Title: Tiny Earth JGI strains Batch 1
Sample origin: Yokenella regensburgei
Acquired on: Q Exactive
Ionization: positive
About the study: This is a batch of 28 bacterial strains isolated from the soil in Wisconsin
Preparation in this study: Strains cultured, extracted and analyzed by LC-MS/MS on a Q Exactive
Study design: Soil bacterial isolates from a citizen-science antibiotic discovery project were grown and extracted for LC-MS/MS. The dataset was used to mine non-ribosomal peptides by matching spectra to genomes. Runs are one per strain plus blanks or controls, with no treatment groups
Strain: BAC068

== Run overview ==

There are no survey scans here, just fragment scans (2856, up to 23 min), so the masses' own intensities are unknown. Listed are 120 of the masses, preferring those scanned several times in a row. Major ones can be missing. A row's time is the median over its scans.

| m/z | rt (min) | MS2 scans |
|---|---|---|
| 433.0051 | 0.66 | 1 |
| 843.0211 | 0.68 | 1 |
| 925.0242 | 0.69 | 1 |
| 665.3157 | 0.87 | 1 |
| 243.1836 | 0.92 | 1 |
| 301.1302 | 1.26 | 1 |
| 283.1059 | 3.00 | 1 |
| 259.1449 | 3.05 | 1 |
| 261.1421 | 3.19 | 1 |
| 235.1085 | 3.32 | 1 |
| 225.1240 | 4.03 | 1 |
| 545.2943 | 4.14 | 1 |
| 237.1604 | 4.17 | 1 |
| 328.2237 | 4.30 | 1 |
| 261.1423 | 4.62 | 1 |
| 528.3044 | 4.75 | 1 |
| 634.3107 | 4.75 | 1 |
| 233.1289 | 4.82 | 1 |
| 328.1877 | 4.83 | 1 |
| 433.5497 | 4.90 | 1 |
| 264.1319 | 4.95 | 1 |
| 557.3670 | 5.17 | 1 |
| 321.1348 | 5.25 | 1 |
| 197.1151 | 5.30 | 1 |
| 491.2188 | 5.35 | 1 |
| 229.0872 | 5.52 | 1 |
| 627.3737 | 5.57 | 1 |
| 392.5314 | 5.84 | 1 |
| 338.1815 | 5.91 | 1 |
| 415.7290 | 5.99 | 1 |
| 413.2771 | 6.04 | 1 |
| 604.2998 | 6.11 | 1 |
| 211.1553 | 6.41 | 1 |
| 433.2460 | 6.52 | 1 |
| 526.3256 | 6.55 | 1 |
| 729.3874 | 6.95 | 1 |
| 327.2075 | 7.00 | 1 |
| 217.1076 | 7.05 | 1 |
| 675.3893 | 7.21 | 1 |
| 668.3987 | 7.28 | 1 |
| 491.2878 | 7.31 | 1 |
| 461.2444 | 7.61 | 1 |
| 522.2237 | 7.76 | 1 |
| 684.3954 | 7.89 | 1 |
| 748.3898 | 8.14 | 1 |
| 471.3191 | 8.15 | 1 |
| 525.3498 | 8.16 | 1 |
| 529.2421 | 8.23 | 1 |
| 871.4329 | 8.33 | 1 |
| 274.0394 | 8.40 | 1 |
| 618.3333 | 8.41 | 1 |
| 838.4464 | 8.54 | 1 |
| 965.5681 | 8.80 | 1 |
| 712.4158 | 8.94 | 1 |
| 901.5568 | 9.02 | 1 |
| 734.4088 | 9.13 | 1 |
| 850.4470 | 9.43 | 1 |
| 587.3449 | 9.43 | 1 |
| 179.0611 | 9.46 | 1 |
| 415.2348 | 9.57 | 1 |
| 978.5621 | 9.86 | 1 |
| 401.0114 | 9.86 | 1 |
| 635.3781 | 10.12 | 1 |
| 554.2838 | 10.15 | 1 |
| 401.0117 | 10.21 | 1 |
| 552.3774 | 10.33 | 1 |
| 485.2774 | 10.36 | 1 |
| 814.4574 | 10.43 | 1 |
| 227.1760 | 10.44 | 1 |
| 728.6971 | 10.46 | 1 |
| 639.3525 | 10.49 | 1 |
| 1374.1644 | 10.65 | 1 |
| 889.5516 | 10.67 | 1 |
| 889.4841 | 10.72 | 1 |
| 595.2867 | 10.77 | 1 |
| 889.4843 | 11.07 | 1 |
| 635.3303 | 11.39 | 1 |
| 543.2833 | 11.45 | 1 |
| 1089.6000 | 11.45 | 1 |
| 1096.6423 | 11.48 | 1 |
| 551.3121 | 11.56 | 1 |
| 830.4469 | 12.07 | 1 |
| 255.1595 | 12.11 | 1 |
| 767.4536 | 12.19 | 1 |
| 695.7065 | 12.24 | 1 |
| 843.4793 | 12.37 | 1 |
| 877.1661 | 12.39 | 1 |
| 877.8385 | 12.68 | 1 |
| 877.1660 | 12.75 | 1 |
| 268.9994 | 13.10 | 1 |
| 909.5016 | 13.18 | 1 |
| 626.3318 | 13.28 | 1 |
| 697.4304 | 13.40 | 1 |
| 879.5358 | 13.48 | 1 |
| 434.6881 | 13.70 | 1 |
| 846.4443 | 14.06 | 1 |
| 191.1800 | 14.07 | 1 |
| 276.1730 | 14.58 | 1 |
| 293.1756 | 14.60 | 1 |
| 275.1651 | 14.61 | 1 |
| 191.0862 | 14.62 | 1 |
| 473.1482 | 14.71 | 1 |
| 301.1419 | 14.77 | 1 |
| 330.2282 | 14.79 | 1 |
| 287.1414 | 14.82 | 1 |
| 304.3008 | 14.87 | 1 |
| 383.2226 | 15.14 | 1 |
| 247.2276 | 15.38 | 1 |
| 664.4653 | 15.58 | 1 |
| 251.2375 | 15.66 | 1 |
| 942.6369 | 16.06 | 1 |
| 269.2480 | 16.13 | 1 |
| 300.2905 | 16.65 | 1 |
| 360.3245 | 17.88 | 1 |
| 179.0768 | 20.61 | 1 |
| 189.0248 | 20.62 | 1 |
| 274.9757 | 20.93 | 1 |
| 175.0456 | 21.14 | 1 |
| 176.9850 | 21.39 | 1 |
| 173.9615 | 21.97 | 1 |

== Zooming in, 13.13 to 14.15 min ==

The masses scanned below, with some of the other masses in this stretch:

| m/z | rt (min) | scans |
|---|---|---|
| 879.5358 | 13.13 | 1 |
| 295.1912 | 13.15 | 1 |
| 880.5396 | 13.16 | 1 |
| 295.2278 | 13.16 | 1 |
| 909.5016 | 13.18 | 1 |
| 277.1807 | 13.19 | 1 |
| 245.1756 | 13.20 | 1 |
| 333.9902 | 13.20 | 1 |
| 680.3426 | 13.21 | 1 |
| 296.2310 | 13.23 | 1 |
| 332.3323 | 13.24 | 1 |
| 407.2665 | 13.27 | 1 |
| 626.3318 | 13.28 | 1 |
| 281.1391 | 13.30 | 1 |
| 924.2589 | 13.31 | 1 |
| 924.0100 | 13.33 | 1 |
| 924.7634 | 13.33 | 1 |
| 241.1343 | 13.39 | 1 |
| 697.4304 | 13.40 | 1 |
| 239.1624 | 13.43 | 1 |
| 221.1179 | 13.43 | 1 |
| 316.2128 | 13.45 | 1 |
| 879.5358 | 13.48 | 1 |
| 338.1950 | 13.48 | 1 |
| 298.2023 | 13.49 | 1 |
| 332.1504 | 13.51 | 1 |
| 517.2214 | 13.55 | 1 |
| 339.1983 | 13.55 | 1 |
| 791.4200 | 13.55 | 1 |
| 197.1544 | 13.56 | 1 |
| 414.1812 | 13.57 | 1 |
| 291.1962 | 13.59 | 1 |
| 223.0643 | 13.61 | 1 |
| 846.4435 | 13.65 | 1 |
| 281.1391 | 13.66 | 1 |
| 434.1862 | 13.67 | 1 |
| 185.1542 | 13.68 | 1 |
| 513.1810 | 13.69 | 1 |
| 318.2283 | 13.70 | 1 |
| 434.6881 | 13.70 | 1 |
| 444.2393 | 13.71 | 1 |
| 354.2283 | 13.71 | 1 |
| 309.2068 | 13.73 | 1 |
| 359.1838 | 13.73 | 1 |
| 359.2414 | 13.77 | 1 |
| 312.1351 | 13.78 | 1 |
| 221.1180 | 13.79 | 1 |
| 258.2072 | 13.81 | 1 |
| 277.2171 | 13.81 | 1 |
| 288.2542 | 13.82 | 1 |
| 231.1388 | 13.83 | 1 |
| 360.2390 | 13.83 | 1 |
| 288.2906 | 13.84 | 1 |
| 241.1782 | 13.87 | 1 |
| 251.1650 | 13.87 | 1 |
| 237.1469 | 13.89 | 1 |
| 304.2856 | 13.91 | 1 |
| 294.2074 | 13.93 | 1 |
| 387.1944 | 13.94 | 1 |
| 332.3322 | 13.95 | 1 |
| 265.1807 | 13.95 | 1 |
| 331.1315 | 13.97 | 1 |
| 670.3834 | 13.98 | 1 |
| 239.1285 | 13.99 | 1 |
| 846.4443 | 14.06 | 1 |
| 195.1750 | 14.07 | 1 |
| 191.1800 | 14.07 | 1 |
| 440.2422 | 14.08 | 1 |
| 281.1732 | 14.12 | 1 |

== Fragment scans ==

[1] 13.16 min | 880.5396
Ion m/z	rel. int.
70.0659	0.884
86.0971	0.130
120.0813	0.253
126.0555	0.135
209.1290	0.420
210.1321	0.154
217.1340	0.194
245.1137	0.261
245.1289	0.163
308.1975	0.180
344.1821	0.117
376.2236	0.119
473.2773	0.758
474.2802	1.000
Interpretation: Fragments with one fitting formula: 126.0555 C6H8NO2+, 120.0813 C8H10N+, 86.0971 C5H12N+.

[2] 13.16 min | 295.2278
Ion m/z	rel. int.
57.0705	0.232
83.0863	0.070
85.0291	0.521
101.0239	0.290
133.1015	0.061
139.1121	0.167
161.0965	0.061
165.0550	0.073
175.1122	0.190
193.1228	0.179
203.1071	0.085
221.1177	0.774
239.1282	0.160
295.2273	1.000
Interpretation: Ion formula probably C18H31O3+. A better scan would help confirm this. Estimated probability 0.87.
Peak formulas, by exact mass: 57.0705: C4H9+ | 83.0863: C6H11+ | 85.0291: C4H5O2+ | 101.0239: C4H5O3+ loss of C14H26 | 133.1015: C10H13+ loss of C8H18O3 | 139.1121: C9H15O+ loss of C9H16O2 | 161.0965: C11H13O+ | 193.1228: C12H17O2+ loss of C6H14O | 295.2273: precursor

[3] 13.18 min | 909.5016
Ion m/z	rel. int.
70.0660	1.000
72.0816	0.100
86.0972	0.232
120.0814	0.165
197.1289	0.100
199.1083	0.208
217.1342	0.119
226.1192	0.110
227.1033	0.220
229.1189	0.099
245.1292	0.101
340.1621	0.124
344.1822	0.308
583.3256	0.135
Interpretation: Fragments with one fitting formula: 120.0814 C8H10N+, 86.0972 C5H12N+.

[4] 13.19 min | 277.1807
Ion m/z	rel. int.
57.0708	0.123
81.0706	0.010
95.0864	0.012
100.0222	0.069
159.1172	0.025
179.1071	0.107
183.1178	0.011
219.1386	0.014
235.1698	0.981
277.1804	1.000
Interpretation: [M+H]+ of C17H24O3; a weak lead is (2,6-ditert-butyl-4-formylphenyl) acetate, CC(=O)Oc1c(C(C)(C)C)cc(C=O)cc1C(C)(C)C or something close to it. Estimated probability 0.51.
Peak formulas, by exact mass: 57.0708: C4H9+ | 179.1071: C11H15O2+ loss of C6H10O | 235.1698: C15H23O2+ loss of C2H2O | 277.1804: precursor
Candidates for C17H24O3 [M+H]+, with the chance of each: (2,6-ditert-butyl-4-formylphenyl) acetate, CC(=O)Oc1c(C(C)(C)C)cc(C=O)cc1C(C)(C)C 0.21 | (2,4-ditert-butyl-6-formylphenyl) acetate, CC(=O)Oc1c(C=O)cc(C(C)(C)C)cc1C(C)(C)C 0.05 | (3,6-ditert-butyl-2-formylphenyl) acetate, CC(=O)Oc1c(C(C)(C)C)ccc(C(C)(C)C)c1C=O 0.03 | CC(=O)OC=C1C=C(C(C)(C)C)C(=O)C(C(C)(C)C)=C1 0.03 | none of these 0.68

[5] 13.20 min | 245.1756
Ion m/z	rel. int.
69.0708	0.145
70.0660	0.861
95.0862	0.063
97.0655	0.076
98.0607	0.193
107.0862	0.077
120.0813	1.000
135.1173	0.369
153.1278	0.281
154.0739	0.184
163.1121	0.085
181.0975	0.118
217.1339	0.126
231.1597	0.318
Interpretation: Fragments with one fitting formula: 153.1278 C10H17O+, 120.0813 C8H10N+, 97.0655 C6H9O+, 95.0862 C7H11+.

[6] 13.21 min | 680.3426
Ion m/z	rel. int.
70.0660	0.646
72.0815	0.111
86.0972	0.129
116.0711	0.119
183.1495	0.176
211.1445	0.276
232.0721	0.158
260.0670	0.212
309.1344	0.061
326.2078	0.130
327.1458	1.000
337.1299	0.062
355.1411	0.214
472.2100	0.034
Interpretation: Ion formula probably C34H46N7O8+. Estimated probability 0.58.
Peak formulas, by exact mass: 70.0660: C4H8N+ | 72.0815: C4H10N+ | 86.0972: C5H12N+ | 116.0711: C5H10NO2+ | 183.1495: C10H19N2O+ | 211.1445: C11H19N2O2+ | 232.0721: C11H10N3O3+ | 260.0670: C12H10N3O4+ | 309.1344: C16H21O6+ | 326.2078: C16H28N3O4+

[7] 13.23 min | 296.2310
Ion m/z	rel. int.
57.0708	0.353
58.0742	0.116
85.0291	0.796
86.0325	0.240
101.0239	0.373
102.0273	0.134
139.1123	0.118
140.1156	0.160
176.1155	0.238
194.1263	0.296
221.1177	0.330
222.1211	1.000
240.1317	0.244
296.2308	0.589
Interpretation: Fragments with one fitting formula: 85.0291 C4H5O2+.

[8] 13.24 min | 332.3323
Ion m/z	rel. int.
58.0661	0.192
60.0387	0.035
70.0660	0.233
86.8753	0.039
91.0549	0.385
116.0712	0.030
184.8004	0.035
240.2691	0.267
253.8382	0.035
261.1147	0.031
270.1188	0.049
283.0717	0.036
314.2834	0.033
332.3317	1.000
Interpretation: Likely Benzyl-dimethyl-tetradecylammonium, CCCCCCCCCCCCCC[N+](C)(C)Cc1ccccc1 or a close isomer (C23H42N, [M]+). Estimated probability 0.73. Class: Benzene and substituted derivatives. A better scan would help confirm this.
Peak formulas, by exact mass: 58.0661: C3H8N+ | 70.0660: C4H8N+ | 91.0549: C7H7+ | 240.2691: C16H34N+ loss of C7H8 | 332.3317: precursor
Candidates for C23H42N [M]+, with the chance of each: Benzyl-dimethyl-tetradecylammonium, CCCCCCCCCCCCCC[N+](C)(C)Cc1ccccc1 0.40 | none of these 0.60

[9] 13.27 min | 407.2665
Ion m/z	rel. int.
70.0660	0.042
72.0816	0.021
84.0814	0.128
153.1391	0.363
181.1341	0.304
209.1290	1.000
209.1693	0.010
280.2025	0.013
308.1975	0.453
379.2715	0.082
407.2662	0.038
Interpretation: Likely formula C21H34N4O4 ([M+H]+, ion C21H35N4O4+). Estimated probability 0.90. Class: Carboxylic acids and derivatives.
Peak formulas, by exact mass: 70.0660: C4H8N+ | 84.0814: C5H10N+ | 153.1391: C9H17N2+ | 181.1341: C10H17N2O+ | 209.1290: C11H17N2O2+ loss of C10H18N2O2 | 308.1975: C16H26N3O3+ loss of C5H9NO | 379.2715: C20H35N4O3+ loss of CO | 407.2662: precursor

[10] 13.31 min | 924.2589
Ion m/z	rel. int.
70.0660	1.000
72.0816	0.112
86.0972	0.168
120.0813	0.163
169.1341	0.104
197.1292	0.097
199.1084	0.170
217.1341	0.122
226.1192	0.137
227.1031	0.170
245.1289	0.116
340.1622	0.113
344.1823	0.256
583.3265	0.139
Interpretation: Fragments with one fitting formula: 169.1341 C9H17N2O+, 120.0813 C8H10N+, 86.0972 C5H12N+.

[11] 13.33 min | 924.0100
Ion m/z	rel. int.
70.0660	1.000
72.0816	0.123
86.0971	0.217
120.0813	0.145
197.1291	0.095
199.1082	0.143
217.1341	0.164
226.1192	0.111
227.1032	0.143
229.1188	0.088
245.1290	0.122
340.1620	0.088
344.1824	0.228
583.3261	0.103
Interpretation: Fragments with one fitting formula: 120.0813 C8H10N+, 86.0971 C5H12N+.

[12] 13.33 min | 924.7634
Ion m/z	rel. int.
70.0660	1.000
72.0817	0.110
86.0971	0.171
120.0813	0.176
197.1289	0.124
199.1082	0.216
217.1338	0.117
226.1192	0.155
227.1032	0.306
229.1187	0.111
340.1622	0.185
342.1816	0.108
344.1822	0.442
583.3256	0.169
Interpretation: Fragments with one fitting formula: 120.0813 C8H10N+, 86.0971 C5H12N+.

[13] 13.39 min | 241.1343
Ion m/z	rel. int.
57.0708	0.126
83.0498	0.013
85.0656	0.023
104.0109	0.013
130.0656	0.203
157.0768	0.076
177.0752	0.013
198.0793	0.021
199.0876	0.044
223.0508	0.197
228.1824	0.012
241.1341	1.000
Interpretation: Ion formula probably C15H17N2O+. Estimated probability 0.66.
Peak formulas, by exact mass: 57.0708: C4H9+ loss of C11H8N2O | 83.0498: C5H7O+ loss of C10H10N2 | 85.0656: C5H9O+ loss of C10H8N2 | 130.0656: C9H8N+ loss of C6H9NO | 157.0768: C10H9N2+ loss of C5H8O | 198.0793: C12H10N2O+• | 199.0876: C12H11N2O+ loss of C3H6 | 241.1341: precursor
Candidates for C15H16N2O [M+H]+, with the chance of each: 1-(3-methylbutanoyl)-2H-quinoline-2-carbonitrile, CC(C)CC(=O)N1c2ccccc2C=CC1C#N 0.07 | Labradorin 1, CC(C)Cc1ncc(-c2c[nH]c3ccccc23)o1 0.07 | 2-[(2S)-butan-2-yl]-5-(1H-indol-3-yl)-1,3-oxazole, CCC(C)c1ncc(-c2c[nH]c3ccccc23)o1 0.03 | none of these 0.83

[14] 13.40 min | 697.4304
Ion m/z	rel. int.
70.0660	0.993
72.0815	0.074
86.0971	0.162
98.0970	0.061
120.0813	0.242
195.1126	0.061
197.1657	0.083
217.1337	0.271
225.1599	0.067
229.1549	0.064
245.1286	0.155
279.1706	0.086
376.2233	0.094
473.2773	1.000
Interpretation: Fragments with one fitting formula: 120.0813 C8H10N+, 98.0970 C6H12N+, 86.0971 C5H12N+, 72.0815 C4H10N+.

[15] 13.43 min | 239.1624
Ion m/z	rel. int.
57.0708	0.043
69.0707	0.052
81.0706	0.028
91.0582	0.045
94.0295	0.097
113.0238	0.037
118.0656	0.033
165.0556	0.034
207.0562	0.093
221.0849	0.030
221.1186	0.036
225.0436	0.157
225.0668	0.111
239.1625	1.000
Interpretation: Likely siloxane background ion. A better scan would help confirm this. Estimated probability 0.93.

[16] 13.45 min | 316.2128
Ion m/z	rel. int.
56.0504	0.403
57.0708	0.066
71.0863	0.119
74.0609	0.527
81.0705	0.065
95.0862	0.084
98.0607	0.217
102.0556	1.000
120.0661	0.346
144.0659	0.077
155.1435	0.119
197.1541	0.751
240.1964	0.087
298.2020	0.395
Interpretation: C16H29NO5, [M+H]+, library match (level 2). SMILES C(CC)CCCCCCC(=O)CC(=O)NC(CCO)C(=O)O.
Peak formulas, by exact mass: 56.0504: C3H6N+ | 57.0708: C4H9+ | 71.0863: C5H11+ | 74.0609: C3H8NO+ | 81.0705: C6H9+ | 95.0862: C7H11+ | 98.0607: C5H8NO+ | 102.0556: C4H8NO2+ | 120.0661: C4H10NO3+ loss of C12H20O2 | 144.0659: C6H10NO3+ loss of C10H20O2 | 155.1435: C10H19O+ loss of C6H11NO4 | 197.1541: C12H21O2+ loss of C4H9NO3 | 240.1964: C14H26NO2+ loss of C2H4O3 | 298.2020: C16H28NO4+ loss of H2O

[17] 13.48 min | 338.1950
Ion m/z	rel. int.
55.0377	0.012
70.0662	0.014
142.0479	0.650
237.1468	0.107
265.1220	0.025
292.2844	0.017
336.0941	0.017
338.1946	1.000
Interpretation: Elutes with scan 16, and the two masses fit one molecule, C16H29NO5, as [M+H]+ there and [M+Na]+ here. So this ion is probably C16H29NNaO5+.
Peak formulas, by exact mass: 142.0479: C4H9NNaO3+ loss of C12H20O2 | 237.1468: C12H22NaO3+ loss of C4H7NO2 | 338.1946: precursor

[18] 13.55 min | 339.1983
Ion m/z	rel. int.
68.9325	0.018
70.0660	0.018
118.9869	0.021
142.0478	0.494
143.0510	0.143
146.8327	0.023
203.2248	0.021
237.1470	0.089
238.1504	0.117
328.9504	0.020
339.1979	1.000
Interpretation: Ion formula probably C16H29NNaO5+. The selected precursor is its M+1 isotope peak. Estimated probability 0.77.

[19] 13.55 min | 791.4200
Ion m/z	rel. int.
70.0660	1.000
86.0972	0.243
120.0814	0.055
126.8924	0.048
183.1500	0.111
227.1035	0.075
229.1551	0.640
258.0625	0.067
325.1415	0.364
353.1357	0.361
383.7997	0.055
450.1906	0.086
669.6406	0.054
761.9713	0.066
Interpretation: Fragments with one fitting formula: 120.0814 C8H10N+, 86.0972 C5H12N+.

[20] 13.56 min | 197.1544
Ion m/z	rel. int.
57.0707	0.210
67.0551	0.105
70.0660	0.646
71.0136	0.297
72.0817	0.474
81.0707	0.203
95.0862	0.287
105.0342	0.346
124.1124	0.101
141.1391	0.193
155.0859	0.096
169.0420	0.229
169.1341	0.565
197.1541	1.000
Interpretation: Fragments with one fitting formula: 169.1341 C9H17N2O+, 141.1391 C8H17N2+, 124.1124 C8H14N+, 95.0862 C7H11+, 81.0707 C6H9+.

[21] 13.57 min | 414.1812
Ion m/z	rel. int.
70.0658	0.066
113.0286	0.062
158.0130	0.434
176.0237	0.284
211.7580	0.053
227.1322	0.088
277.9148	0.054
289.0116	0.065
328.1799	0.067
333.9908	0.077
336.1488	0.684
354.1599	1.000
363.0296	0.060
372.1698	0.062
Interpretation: Losses from the precursor: C2H4O2 to 354.1599. Fragments with one fitting formula: 70.0658 C4H8N+.

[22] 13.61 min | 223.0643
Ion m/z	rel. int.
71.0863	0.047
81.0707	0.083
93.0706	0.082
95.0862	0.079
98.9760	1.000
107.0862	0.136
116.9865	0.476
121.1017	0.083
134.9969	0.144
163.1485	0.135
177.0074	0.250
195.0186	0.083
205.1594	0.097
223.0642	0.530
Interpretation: Fragments with one fitting formula: 107.0862 C8H11+, 95.0862 C7H11+, 93.0706 C7H9+, 81.0707 C6H9+.

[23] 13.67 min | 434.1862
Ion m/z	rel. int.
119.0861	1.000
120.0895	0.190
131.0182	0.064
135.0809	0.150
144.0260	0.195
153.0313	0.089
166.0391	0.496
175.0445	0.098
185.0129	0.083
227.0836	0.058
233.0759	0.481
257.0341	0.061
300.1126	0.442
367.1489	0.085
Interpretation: Fragments with one fitting formula: 135.0809 C9H11O+, 119.0861 C9H11+.

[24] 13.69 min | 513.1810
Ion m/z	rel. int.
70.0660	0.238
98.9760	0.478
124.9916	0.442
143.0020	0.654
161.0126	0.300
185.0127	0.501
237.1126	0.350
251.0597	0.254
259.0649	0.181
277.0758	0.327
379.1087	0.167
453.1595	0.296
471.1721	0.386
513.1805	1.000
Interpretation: Losses from the precursor: C2H4O2 to 453.1595.

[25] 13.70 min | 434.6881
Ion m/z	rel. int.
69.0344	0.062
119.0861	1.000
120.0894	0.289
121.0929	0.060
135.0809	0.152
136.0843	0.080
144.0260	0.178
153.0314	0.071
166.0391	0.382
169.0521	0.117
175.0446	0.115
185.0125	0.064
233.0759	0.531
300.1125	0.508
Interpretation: Fragments with one fitting formula: 135.0809 C9H11O+, 119.0861 C9H11+.

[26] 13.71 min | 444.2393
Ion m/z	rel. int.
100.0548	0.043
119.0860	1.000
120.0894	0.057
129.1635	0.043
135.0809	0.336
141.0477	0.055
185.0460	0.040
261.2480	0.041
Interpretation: Fragments with one fitting formula: 135.0809 C9H11O+, 119.0860 C9H11+.

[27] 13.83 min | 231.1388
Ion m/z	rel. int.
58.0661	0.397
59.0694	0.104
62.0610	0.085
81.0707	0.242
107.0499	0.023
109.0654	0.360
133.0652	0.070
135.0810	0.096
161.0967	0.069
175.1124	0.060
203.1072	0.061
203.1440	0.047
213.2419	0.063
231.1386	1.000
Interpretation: The ion is C15H19O2+. Estimated probability 0.99.
Peak formulas, by exact mass: 81.0707: C6H9+ loss of C9H10O2 | 107.0499: C7H7O+ loss of C8H12O | 109.0654: C7H9O+ loss of C8H10O | 133.0652: C9H9O+ loss of C6H10O | 135.0810: C9H11O+ loss of C6H8O | 161.0967: C11H13O+ loss of C4H6O | 175.1124: C12H15O+ loss of C3H4O | 203.1072: C13H15O2+ loss of C2H4 | 203.1440: C14H19O+ loss of CO | 231.1386: precursor

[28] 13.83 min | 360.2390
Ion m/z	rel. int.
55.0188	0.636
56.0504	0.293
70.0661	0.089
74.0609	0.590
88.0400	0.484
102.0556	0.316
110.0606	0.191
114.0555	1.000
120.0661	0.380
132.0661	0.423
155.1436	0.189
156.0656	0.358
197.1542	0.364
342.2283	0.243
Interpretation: Losses from the precursor: H2O to 342.2283. Fragments with one fitting formula: 155.1436 C10H19O+, 132.0661 C5H10NO3+, 120.0661 C4H10NO3+, 114.0555 C5H8NO2+, 110.0606 C6H8NO+, 102.0556 C4H8NO2+, 88.0400 C3H6NO2+.

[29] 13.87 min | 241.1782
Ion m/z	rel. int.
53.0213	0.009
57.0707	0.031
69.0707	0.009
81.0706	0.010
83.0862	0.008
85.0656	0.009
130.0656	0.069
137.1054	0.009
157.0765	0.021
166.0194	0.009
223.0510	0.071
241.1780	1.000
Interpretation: Ion formula probably C12H26NaO3+.

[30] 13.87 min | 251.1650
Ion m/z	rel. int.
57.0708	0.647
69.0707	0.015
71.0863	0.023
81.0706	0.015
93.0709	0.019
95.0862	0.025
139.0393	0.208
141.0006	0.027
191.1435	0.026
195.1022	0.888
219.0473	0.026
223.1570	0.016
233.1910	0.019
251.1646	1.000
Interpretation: [M+H]+ of C15H22O3, probably 3,5-Di-Tert-Butyl-4-Hydroxybenzoic Acid, CC(C)(C)c1cc(C(=O)O)cc(C(C)(C)C)c1O. Estimated probability 0.70. Class: Benzene and substituted derivatives.
Peak formulas, by exact mass: 57.0708: C4H9+ loss of C11H14O3 | 139.0393: C7H7O3+ loss of C8H16 | 195.1022: C11H15O3+ loss of C4H8 | 251.1646: precursor
Candidates for C15H22O3 [M+H]+, with the chance of each: 3,5-Di-Tert-Butyl-4-Hydroxybenzoic Acid, CC(C)(C)c1cc(C(=O)O)cc(C(C)(C)C)c1O 0.70 | none of these 0.30

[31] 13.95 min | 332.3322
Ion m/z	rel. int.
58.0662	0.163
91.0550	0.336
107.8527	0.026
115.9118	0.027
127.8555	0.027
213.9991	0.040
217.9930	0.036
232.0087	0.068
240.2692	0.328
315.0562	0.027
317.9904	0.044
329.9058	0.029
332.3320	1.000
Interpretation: [M]+ of C23H42N; a weak lead is Benzyl-dimethyl-tetradecylammonium, CCCCCCCCCCCCCC[N+](C)(C)Cc1ccccc1 or something close to it. Estimated probability 0.55. Class: Benzene and substituted derivatives. A better scan would help confirm this.
Peak formulas, by exact mass: 58.0662: C3H8N+ | 91.0550: C7H7+ | 240.2692: C16H34N+ loss of C7H8 | 332.3320: precursor

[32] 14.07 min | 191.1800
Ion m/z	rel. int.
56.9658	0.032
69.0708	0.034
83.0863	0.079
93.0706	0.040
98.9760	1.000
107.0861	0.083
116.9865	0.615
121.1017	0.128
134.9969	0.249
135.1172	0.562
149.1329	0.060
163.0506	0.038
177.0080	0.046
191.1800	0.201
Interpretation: Ion formula probably C14H23+. Much of the strong signal is not assigned to this ion.

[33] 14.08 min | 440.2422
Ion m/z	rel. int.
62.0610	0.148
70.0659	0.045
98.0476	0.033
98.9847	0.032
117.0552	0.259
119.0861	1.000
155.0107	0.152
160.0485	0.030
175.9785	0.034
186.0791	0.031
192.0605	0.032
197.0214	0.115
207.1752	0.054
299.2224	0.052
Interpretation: Fragments with one fitting formula: 119.0861 C9H11+, 117.0552 C5H9O3+.

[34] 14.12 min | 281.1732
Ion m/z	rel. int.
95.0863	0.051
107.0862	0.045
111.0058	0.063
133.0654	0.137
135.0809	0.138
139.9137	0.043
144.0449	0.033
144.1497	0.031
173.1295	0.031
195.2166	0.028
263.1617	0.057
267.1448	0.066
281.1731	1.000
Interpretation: Ion formula probably C14H26NaO4+. Another ion of the same compound would help confirm this. Estimated probability 0.66.
Peak formulas, by exact mass: 95.0863: C7H11+ loss of C7H15NaO4 | 107.0862: C8H11+ | 111.0058: C3H4NaO3+ loss of C11H22O | 133.0654: C9H9O+ | 135.0809: C9H11O+ | 281.1731: precursor

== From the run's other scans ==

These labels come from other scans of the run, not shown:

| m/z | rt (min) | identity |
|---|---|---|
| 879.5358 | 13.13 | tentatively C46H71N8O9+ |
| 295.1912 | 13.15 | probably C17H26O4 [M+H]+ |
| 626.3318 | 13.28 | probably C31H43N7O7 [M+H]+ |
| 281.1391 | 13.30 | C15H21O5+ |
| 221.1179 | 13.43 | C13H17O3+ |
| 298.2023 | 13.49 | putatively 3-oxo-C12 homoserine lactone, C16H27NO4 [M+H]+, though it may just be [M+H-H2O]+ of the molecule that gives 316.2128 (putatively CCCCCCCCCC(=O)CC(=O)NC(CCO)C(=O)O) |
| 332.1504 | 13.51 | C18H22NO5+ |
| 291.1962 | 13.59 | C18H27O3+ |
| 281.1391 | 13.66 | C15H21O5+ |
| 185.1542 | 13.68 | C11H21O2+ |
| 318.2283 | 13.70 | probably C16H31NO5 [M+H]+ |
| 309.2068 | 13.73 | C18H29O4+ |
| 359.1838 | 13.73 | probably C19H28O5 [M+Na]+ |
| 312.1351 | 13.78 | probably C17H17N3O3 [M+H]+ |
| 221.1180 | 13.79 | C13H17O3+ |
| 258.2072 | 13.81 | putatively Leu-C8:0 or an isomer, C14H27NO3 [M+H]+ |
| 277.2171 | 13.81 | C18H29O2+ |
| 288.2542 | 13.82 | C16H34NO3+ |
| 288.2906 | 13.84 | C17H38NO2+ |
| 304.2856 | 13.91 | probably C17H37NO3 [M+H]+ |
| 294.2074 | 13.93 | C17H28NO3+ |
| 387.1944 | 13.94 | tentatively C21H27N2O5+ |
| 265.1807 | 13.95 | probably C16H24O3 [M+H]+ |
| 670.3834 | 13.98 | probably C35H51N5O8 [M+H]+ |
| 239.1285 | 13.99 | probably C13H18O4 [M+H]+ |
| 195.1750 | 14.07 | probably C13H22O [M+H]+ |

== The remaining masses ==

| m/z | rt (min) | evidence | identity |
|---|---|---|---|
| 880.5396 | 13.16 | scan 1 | unassigned |
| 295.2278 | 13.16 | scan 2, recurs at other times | tentatively C18H31O3+ (perhaps background, or a peak's tail) |
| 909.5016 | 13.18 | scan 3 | unassigned |
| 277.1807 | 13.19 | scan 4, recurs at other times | tentatively (2,6-ditert-butyl-4-formylphenyl) acetate or an isomer, C17H24O3 [M+H]+, usually a lab contaminant (perhaps background, or a peak's tail) |
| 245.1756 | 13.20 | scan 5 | unassigned |
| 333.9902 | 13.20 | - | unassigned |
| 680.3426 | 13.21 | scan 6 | tentatively C34H46N7O8+ |
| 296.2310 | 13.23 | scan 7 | unassigned |
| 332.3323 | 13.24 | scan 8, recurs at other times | likely Benzyl-dimethyl-tetradecylammonium or an isomer, C23H42N [M]+, usually a lab contaminant (perhaps background, or a peak's tail) |
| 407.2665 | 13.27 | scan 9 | probably C21H34N4O4 [M+H]+ |
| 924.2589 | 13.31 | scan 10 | unassigned |
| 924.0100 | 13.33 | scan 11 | unassigned |
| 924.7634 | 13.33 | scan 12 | unassigned |
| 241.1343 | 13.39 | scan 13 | tentatively C15H17N2O+ |
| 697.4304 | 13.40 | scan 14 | unassigned |
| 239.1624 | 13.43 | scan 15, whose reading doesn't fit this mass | unassigned |
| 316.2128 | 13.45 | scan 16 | putatively CCCCCCCCCC(=O)CC(=O)NC(CCO)C(=O)O, C16H29NO5 [M+H]+ |
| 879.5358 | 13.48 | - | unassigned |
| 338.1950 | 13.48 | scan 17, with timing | probably [M+Na]+ of the molecule that gives 316.2128 (putatively CCCCCCCCCC(=O)CC(=O)NC(CCO)C(=O)O) |
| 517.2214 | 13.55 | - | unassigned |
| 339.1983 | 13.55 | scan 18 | perhaps an isotope peak of C16H29NNaO5+ |
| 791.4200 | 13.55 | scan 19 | unassigned |
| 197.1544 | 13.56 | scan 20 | unassigned |
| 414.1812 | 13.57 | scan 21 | unassigned |
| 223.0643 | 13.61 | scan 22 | unassigned |
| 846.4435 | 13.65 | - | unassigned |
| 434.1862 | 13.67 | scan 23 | unassigned |
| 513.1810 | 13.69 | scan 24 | unassigned |
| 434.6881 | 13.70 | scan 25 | unassigned |
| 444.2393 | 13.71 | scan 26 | unassigned |
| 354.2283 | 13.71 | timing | probably [M+NH4]+ of the molecule that gives 359.1838 (C19H28O5) |
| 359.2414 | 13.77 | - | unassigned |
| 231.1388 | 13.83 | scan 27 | C15H19O2+ |
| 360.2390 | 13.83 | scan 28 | unassigned |
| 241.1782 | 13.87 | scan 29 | tentatively C12H26NaO3+ |
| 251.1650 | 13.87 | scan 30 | likely 3,5-Di-Tert-Butyl-4-Hydroxybenzoic Acid, C15H22O3 [M+H]+, usually a lab contaminant |
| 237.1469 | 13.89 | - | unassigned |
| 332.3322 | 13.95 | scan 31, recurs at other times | tentatively Benzyl-dimethyl-tetradecylammonium or an isomer, C23H42N [M]+, usually a lab contaminant (perhaps background, or a peak's tail) |
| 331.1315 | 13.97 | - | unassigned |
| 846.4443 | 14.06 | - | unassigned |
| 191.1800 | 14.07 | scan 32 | tentatively C14H23+ (the spectrum may be mixed) |
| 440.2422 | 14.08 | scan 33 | unassigned |
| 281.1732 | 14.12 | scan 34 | tentatively C14H26NaO4+ |

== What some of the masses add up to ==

- At 13.45 min, 2 masses probably come from one molecule, putatively CCCCCCCCCC(=O)CC(=O)NC(CCO)C(=O)O (C16H29NO5): 316.2128 [M+H]+ and 338.1950 [M+Na]+.
- At 13.73 min, 2 masses probably come from one molecule, C19H28O5: 359.1838 [M+Na]+ and 354.2283 [M+NH4]+.